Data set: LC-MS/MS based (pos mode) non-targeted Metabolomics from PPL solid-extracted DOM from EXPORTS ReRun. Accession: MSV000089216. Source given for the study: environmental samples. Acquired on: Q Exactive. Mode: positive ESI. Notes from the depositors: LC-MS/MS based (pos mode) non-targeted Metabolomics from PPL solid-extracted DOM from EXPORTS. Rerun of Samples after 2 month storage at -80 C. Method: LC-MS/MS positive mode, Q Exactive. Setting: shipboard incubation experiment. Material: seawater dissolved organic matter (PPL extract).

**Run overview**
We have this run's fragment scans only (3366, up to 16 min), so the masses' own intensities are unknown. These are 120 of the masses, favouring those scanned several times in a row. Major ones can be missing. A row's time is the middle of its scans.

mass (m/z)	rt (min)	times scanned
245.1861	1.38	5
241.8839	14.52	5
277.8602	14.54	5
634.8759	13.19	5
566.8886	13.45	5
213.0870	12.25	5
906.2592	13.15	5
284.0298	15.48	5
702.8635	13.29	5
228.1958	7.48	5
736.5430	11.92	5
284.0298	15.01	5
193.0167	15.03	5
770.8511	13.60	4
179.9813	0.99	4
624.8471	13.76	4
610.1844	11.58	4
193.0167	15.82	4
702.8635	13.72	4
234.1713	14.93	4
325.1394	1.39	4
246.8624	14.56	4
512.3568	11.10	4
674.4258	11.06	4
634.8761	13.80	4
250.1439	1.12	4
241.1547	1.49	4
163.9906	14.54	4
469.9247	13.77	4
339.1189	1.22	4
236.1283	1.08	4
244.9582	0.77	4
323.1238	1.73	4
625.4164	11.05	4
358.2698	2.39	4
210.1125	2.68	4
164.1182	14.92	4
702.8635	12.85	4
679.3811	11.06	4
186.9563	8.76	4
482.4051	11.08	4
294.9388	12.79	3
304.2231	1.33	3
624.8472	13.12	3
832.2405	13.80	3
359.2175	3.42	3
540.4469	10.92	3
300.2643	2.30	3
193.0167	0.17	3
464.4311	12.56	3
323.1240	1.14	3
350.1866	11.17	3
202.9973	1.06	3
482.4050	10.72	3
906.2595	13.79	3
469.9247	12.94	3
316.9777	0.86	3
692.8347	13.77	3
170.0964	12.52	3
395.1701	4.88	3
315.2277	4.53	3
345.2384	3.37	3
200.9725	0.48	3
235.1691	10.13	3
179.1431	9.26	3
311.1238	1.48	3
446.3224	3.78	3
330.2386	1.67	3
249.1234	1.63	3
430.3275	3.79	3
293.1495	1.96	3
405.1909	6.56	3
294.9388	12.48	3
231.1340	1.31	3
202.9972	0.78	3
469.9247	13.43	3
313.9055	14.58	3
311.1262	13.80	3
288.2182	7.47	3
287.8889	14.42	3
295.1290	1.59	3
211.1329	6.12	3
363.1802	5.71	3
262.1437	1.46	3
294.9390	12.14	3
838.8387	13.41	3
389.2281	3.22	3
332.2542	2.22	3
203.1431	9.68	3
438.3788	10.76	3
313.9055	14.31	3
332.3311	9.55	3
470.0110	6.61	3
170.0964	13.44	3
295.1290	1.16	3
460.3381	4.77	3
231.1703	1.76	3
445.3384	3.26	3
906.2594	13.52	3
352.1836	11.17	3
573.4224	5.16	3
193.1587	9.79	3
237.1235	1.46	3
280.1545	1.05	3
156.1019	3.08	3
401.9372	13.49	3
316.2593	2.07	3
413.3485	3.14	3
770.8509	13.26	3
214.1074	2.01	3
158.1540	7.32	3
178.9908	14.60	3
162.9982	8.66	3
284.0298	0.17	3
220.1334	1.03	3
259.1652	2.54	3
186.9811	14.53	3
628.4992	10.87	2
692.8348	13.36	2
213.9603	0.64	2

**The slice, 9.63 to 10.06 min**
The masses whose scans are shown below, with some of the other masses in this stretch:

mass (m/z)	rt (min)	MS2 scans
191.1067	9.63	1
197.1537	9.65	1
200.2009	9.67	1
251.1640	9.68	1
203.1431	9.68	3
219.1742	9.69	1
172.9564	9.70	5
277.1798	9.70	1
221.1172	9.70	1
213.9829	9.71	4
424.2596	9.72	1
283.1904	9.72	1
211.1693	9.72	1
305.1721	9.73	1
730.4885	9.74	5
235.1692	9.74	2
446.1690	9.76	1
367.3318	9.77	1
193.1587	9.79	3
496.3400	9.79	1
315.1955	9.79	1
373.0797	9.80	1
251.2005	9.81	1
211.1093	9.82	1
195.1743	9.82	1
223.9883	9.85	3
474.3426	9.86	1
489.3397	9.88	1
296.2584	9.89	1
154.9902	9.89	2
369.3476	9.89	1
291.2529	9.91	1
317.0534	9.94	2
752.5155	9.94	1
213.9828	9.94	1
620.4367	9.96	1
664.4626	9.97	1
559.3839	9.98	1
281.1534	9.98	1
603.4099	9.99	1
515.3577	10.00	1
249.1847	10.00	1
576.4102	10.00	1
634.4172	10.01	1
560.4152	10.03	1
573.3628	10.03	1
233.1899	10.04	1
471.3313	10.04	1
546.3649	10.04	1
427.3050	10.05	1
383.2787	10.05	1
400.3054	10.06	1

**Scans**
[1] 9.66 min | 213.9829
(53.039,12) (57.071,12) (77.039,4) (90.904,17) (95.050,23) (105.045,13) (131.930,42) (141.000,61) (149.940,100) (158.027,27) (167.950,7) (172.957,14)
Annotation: Reads as inorganic or metal-containing ion. A better scan would help confirm this. Confidence 0.78.

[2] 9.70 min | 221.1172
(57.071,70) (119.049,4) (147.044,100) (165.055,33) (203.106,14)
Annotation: C13H17O3+; most likely C13H16O3 as [M+H]+. No structure assigned. Confidence 0.99.
Peak assignments:
- 203.106 C13H15O2+
- 165.055 C9H9O3+
- 147.044 C9H7O2+
- 119.049 C8H7O+
- 57.071 C4H9+
Candidates for C13H16O3 [M+H]+, with the chance of each:
- 47% 3-(3-tert-butyl-4-hydroxyphenyl)prop-2-enoic acid, CC(C)(C)c1cc(C=CC(=O)O)ccc1O
- 6% 3-(4-butoxyphenyl)prop-2-enoic acid, CCCCOc1ccc(C=CC(=O)O)cc1
- 5% 3-(5-tert-butyl-2-hydroxyphenyl)prop-2-enoic acid, CC(C)(C)c1ccc(O)c(C=CC(=O)O)c1
- 4% 3-[4-(2-methylpropoxy)phenyl]prop-2-enoic acid, CC(C)COc1ccc(C=CC(=O)O)cc1
- 38% not listed

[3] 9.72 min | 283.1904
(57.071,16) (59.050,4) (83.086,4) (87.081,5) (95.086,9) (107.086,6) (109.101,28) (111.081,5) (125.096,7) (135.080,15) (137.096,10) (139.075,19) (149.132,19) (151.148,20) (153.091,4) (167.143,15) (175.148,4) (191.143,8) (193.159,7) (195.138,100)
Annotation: C16H27O4+; most likely C16H26O4 as [M+H]+. No structure assigned. Confidence 0.95.
Peak assignments:
- 195.138 C12H19O2+
- 193.159 C13H21O+
- 191.143 C13H19O+
- 175.148 C13H19+
- 167.143 C11H19O+
- 153.091 C9H13O2+
- 151.148 C11H19+
- 149.132 C11H17+
- 139.075 C8H11O2+
- 137.096 C9H13O+
- 135.080 C9H11O+
- 125.096 C8H13O+
- 111.081 C7H11O+
- 109.101 C8H13+
- 107.086 C8H11+
- 95.086 C7H11+
- 87.081 C5H11O+
- 57.071 C4H9+

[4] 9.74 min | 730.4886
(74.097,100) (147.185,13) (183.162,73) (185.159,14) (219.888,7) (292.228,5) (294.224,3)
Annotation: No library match. Formula candidates: C42H68NO9+ 0.50. The first would be C42H67NO9 as [M+H]+. Under C42H68NO9+: assigned ions: 292.228 C18H30NO2+, 74.097 C4H12N+.

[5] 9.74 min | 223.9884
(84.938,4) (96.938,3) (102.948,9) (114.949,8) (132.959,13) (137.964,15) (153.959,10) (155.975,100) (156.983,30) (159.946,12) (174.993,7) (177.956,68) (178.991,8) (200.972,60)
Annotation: Reads as inorganic or metal-containing ion. Confidence 0.80.

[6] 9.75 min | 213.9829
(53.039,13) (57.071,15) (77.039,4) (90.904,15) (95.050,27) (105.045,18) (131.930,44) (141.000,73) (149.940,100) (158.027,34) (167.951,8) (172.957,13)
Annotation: Reads as inorganic or metal-containing ion. A better scan would help confirm this. Confidence 0.78.

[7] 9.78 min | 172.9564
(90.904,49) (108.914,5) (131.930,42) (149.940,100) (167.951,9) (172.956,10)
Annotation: Reads as inorganic or metal-containing ion. Confidence 0.80.

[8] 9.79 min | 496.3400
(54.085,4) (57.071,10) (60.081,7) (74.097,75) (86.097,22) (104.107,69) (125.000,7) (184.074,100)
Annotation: Fragments are those of a lysophosphatidylcholine. Mass fits LPC 16:0, C24H50NO7P, as [M+H]+. The spectrum gives chain length, not branching or attachment site.
Peak assignments:
- 184.074 C5H15NO4P+
- 125.000 C2H6O4P+
- 104.107 C5H14NO+
- 86.097 C5H12N+
- 74.097 C4H12N+
- 60.081 C3H10N+
- 57.071 C4H9+

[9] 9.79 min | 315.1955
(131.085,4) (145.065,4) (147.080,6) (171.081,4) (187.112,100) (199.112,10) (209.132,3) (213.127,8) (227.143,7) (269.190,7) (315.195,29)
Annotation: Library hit: 1,4a-dimethyl-9-oxo-7-propan-2-yl-3,4,10,10a-tetrahydro-2H-phenanthrene-1-carboxylic acid; C20H26O3; [M+H]+; CC(C)c1ccc2c(c1)C(=O)CC1C(C)(C(=O)O)CCCC21C. Isomers are not excluded.
Peak assignments:
- 315.195 C20H27O3+ (precursor)
- 269.190 C19H25O+
- 227.143 C16H19O+
- 213.127 C15H17O+
- 209.132 C16H17+
- 199.112 C14H15O+
- 187.112 C13H15O+
- 171.081 C12H11O+
- 147.080 C10H11O+
- 145.065 C10H9O+
- 131.085 C10H11+

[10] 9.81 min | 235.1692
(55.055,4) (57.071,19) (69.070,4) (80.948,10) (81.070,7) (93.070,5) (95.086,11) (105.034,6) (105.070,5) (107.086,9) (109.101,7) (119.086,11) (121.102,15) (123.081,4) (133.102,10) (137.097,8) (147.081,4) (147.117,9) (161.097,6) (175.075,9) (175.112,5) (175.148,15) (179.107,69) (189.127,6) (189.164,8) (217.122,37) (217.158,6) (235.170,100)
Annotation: C15H23O2+; most likely C15H22O2 as [M+H]+. No structure assigned. Confidence 0.84.
Peak assignments:
- 235.170 C15H23O2+ (precursor)
- 217.158 C15H21O+
- 189.164 C14H21+
- 179.107 C11H15O2+
- 175.148 C13H19+
- 175.112 C12H15O+
- 161.097 C11H13O+
- 147.117 C11H15+
- 147.081 C10H11O+
- 137.097 C9H13O+
- 133.102 C10H13+
- 123.081 C8H11O+
- 121.102 C9H13+
- 119.086 C9H11+
- 109.101 C8H13+
- 107.086 C8H11+
- 105.070 C8H9+
- 105.034 C7H5O+
- 95.086 C7H11+
- 93.070 C7H9+
- 81.070 C6H9+
- 69.070 C5H9+
- 57.071 C4H9+
- 55.055 C4H7+
Candidates for C15H22O2 [M+H]+, with the chance of each:
- 16% 3,5-Ditert-butyl-4-hydroxybenzaldehyde, CC(C)(C)c1cc(C=O)cc(C(C)(C)C)c1O
- 4% 3,5-Di-tert-butylsalicylaldehyde, CC(C)(C)c1cc(C=O)c(O)c(C(C)(C)C)c1
- 80% not listed

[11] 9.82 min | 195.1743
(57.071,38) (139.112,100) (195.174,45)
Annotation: C13H23O+; most likely C13H22O as [M+H]+. No structure assigned. Confidence 0.91.
Peak assignments:
- 195.174 C13H23O+ (precursor)
- 139.112 C9H15O+
- 57.071 C4H9+

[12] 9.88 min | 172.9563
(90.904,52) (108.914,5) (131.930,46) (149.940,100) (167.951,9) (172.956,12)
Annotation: Reads as inorganic or metal-containing ion. Confidence 0.80.

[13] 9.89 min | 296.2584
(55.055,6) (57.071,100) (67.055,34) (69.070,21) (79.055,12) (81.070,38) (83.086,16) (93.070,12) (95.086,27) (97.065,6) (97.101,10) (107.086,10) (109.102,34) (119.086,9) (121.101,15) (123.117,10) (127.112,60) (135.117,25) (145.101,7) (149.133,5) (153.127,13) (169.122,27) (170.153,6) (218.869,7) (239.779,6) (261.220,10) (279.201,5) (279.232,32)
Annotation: Ion formula C18H34NO2+; adduct and structure open. Confidence 0.99.
Peak assignments:
- 279.232 C18H31O2+
- 169.122 C10H17O2+
- 153.127 C10H17O+
- 149.133 C11H17+
- 145.101 C11H13+
- 135.117 C10H15+
- 127.112 C8H15O+
- 123.117 C9H15+
- 121.101 C9H13+
- 119.086 C9H11+
- 109.102 C8H13+
- 107.086 C8H11+
- 97.101 C7H13+
- 97.065 C6H9O+
- 95.086 C7H11+
- 93.070 C7H9+
- 83.086 C6H11+
- 81.070 C6H9+
- 79.055 C6H7+
- 69.070 C5H9+
- 67.055 C5H7+
- 57.071 C4H9+
- 55.055 C4H7+

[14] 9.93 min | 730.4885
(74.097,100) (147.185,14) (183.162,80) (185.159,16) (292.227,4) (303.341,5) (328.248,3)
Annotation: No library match. Formula candidates: C42H68NO9+ 0.57. The first would be C42H67NO9 as [M+H]+. Under C42H68NO9+: fragment formulas: 292.227 C18H30NO2+, 74.097 C4H12N+.

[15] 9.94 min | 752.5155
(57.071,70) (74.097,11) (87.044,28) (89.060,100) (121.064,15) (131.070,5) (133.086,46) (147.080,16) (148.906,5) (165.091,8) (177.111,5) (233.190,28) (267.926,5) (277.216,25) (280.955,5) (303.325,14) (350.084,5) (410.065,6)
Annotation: [M+NH4]+ of C38H70O13, probably CC(C)(C)CC(C)(C)c1ccc(OCCOCCOCCOCCOCCOCCOCCOCCOCCOCCOCCOCCO)cc1. Confidence 0.74.
Peak assignments:
- 233.190 C16H25O+
- 165.091 C10H13O2+
- 147.080 C10H11O+
- 133.086 C6H13O3+
- 131.070 C6H11O3+
- 121.064 C8H9O+
- 89.060 C4H9O2+
- 87.044 C4H7O2+
- 57.071 C4H9+
Candidates for C38H70O13 [M+NH4]+, with the chance of each:
- 74% CC(C)(C)CC(C)(C)c1ccc(OCCOCCOCCOCCOCCOCCOCCOCCOCCOCCOCCOCCO)cc1
- 4% CCCCCCCCc1ccc(OCCOCCOCCOCCOCCOCCOCCOCCOCCOCCOCCOCCO)cc1
- 22% not listed

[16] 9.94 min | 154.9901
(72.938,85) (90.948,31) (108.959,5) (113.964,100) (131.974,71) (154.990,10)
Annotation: Reads as inorganic or metal-containing ion. Confidence 0.80.

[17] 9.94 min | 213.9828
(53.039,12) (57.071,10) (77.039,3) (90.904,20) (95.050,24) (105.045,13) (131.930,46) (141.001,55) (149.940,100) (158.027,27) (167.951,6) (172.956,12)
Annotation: Reads as inorganic or metal-containing ion. A better scan would help confirm this. Confidence 0.78.

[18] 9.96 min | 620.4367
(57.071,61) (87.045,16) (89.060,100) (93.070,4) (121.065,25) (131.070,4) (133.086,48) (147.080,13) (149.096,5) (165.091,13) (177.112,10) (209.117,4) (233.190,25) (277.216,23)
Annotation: C32H62NO10+; most likely C32H58O10 as [M+NH4]+. No structure assigned. Confidence 0.99.
Peak assignments:
- 277.216 C18H29O2+
- 233.190 C16H25O+
- 177.112 C8H17O4+
- 165.091 C10H13O2+
- 149.096 C10H13O+
- 147.080 C10H11O+
- 133.086 C6H13O3+
- 121.065 C8H9O+
- 89.060 C4H9O2+
- 87.045 C4H7O2+
- 57.071 C4H9+
Candidates for C32H58O10 [M+NH4]+, with the chance of each:
- 48% Igepal CA, CC(C)(C)CC(C)(C)c1ccc(OCCOCCOCCOCCOCCOCCOCCOCCOCCO)cc1
- 10% CCCCCCCCc1ccc(OCCOCCOCCOCCOCCOCCOCCOCCOCCO)cc1
- 42% not listed

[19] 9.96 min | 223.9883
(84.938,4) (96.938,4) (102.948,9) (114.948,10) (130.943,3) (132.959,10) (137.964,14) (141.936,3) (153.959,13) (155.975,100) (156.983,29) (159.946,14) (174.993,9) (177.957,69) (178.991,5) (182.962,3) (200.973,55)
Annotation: Reads as inorganic or metal-containing ion. Confidence 0.80.

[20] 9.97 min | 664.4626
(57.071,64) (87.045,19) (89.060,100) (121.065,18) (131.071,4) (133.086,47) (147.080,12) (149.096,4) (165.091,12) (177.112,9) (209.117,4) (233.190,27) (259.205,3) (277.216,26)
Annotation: C34H66NO11+; most likely C34H62O11 as [M+NH4]+. No structure assigned. Confidence 0.99.
Peak assignments:
- 277.216 C18H29O2+
- 233.190 C16H25O+
- 209.117 C12H17O3+
- 177.112 C8H17O4+
- 165.091 C10H13O2+
- 149.096 C10H13O+
- 147.080 C10H11O+
- 133.086 C6H13O3+
- 121.065 C8H9O+
- 89.060 C4H9O2+
- 87.045 C4H7O2+
- 57.071 C4H9+
Candidates for C34H62O11 [M+NH4]+, with the chance of each:
- 48% Oxtoxynol-10, CC(C)(C)CC(C)(C)c1ccc(OCCOCCOCCOCCOCCOCCOCCOCCOCCOCCO)cc1
- 10% CCCCCCCCc1ccc(OCCOCCOCCOCCOCCOCCOCCOCCOCCOCCO)cc1
- 42% not listed

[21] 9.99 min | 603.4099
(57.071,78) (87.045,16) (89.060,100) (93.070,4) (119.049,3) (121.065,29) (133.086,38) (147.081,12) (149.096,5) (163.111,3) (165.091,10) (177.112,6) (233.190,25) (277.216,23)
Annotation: Appears at about the same time as scan 18, and together they fit one molecule, C32H58O10, as [M+NH4]+ there and [M+H]+ here. Tentatively Igepal CA, CC(C)(C)CC(C)(C)c1ccc(OCCOCCOCCOCCOCCOCCOCCOCCOCCO)cc1 (C32H58O10, [M+H]+). Confidence 0.57.
Peak assignments:
- 277.216 C18H29O2+
- 233.190 C16H25O+
- 177.112 C8H17O4+
- 165.091 C10H13O2+
- 149.096 C10H13O+
- 147.081 C10H11O+
- 133.086 C6H13O3+
- 121.065 C8H9O+
- 89.060 C4H9O2+
- 87.045 C4H7O2+
- 57.071 C4H9+
Candidates for C32H58O10 [M+H]+, with the chance of each:
- 57% Igepal CA, CC(C)(C)CC(C)(C)c1ccc(OCCOCCOCCOCCOCCOCCOCCOCCOCCO)cc1
- 43% not listed

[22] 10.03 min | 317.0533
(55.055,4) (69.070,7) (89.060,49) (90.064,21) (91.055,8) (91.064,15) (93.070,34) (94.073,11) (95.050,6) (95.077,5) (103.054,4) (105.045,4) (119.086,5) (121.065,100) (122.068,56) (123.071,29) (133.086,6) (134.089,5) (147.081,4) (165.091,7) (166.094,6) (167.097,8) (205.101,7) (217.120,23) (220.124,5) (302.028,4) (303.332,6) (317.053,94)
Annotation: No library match. Formula: undetermined. Small ions: 121.065 C8H9O+, 95.050 C6H7O+, 93.070 C7H9+, 91.055 C7H7+, 89.060 C4H9O2+, 69.070 C5H9+. Often a marker: 89.060 (polyethylene glycol unit); isomers are possible.

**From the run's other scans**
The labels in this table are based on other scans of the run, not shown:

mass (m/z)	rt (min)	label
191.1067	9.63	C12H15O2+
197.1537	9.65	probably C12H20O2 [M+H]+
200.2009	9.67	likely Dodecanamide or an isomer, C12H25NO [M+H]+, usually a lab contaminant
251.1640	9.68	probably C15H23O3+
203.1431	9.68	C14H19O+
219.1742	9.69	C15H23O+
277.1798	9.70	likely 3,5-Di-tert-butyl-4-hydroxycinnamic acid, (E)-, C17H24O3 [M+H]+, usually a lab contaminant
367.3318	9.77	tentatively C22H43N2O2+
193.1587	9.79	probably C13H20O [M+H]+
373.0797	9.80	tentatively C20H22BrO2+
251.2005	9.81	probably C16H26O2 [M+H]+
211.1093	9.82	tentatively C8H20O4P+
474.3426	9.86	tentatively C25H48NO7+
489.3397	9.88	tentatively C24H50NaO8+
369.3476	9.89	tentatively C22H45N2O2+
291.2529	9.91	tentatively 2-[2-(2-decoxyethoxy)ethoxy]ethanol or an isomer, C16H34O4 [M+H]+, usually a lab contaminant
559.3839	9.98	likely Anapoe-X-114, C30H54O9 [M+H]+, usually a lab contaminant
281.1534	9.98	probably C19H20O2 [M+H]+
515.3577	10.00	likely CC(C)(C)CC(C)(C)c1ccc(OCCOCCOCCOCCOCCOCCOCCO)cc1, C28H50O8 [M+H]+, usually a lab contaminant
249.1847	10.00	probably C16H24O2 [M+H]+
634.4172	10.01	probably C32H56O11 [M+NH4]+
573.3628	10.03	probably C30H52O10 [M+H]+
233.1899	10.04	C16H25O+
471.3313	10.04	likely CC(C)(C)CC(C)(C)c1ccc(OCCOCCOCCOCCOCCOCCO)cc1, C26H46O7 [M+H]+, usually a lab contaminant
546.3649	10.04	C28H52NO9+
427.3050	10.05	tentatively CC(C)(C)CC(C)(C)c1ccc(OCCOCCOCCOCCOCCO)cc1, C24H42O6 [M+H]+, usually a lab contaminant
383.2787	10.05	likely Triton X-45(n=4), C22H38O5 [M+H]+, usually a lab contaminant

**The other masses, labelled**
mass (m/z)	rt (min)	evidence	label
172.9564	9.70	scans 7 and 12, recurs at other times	probably an inorganic or metal-containing ion (perhaps background, or a peak's tail)
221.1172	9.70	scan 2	probably C13H16O3 [M+H]+
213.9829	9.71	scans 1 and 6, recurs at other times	probably an inorganic or metal-containing ion (perhaps background, or a peak's tail)
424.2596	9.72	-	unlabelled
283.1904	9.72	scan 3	probably C16H26O4 [M+H]+
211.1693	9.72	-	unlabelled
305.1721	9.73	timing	probably [M+Na]+ of the molecule that gives 283.1904 (C16H26O4)
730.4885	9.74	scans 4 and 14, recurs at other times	unlabelled (perhaps background, or a peak's tail)
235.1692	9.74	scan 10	probably C15H22O2 [M+H]+
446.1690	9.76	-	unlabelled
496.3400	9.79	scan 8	LPC 16:0, C24H50NO7P [M+H]+
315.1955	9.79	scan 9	putatively 1,4a-dimethyl-9-oxo-7-propan-2-yl-3,4,10,10a-tetrahydro-2H-phenanthrene-1-carboxylic acid, C20H26O3 [M+H]+
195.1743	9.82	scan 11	probably C13H22O [M+H]+
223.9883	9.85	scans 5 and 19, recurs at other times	probably an inorganic or metal-containing ion (perhaps background, or a peak's tail)
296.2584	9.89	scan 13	C18H34NO2+
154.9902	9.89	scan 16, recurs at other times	probably an inorganic or metal-containing ion (perhaps background, or a peak's tail)
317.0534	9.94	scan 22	unlabelled
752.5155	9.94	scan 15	likely CC(C)(C)CC(C)(C)c1ccc(OCCOCCOCCOCCOCCOCCOCCOCCOCCOCCOCCOCCO)cc1, C38H70O13 [M+NH4]+, usually a lab contaminant
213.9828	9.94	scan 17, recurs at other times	probably an inorganic or metal-containing ion (perhaps background, or a peak's tail)
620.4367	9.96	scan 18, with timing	probably [M+NH4]+ of the molecule that gives 603.4099 (tentatively Igepal CA), usually a lab contaminant
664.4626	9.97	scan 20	probably C34H62O11 [M+NH4]+, in a PEG-type series, so probably a contaminant
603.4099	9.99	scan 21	tentatively Igepal CA, C32H58O10 [M+H]+, usually a lab contaminant
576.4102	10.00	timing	probably [M+NH4]+ of the molecule that gives 559.3839 (likely Anapoe-X-114), usually a lab contaminant
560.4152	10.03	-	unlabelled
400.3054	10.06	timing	probably [M+NH4]+ of the molecule that gives 383.2787 (likely Triton X-45(n=4)), usually a lab contaminant

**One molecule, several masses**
- At 9.72 min, 2 masses probably come from one molecule, C16H26O4: 283.1904 [M+H]+ and 305.1721 [M+Na]+.
- At 9.98 min, 2 masses probably come from one molecule, likely Anapoe-X-114 (C30H54O9), usually a lab contaminant: 559.3839 [M+H]+ and 576.4102 [M+NH4]+.
- At 9.99 min, 2 masses probably come from one molecule, tentatively Igepal CA (C32H58O10), usually a lab contaminant: 603.4099 [M+H]+ and 620.4367 [M+NH4]+.
- At 10.05 min, 2 masses probably come from one molecule, likely Triton X-45(n=4) (C22H38O5), usually a lab contaminant: 383.2787 [M+H]+ and 400.3054 [M+NH4]+.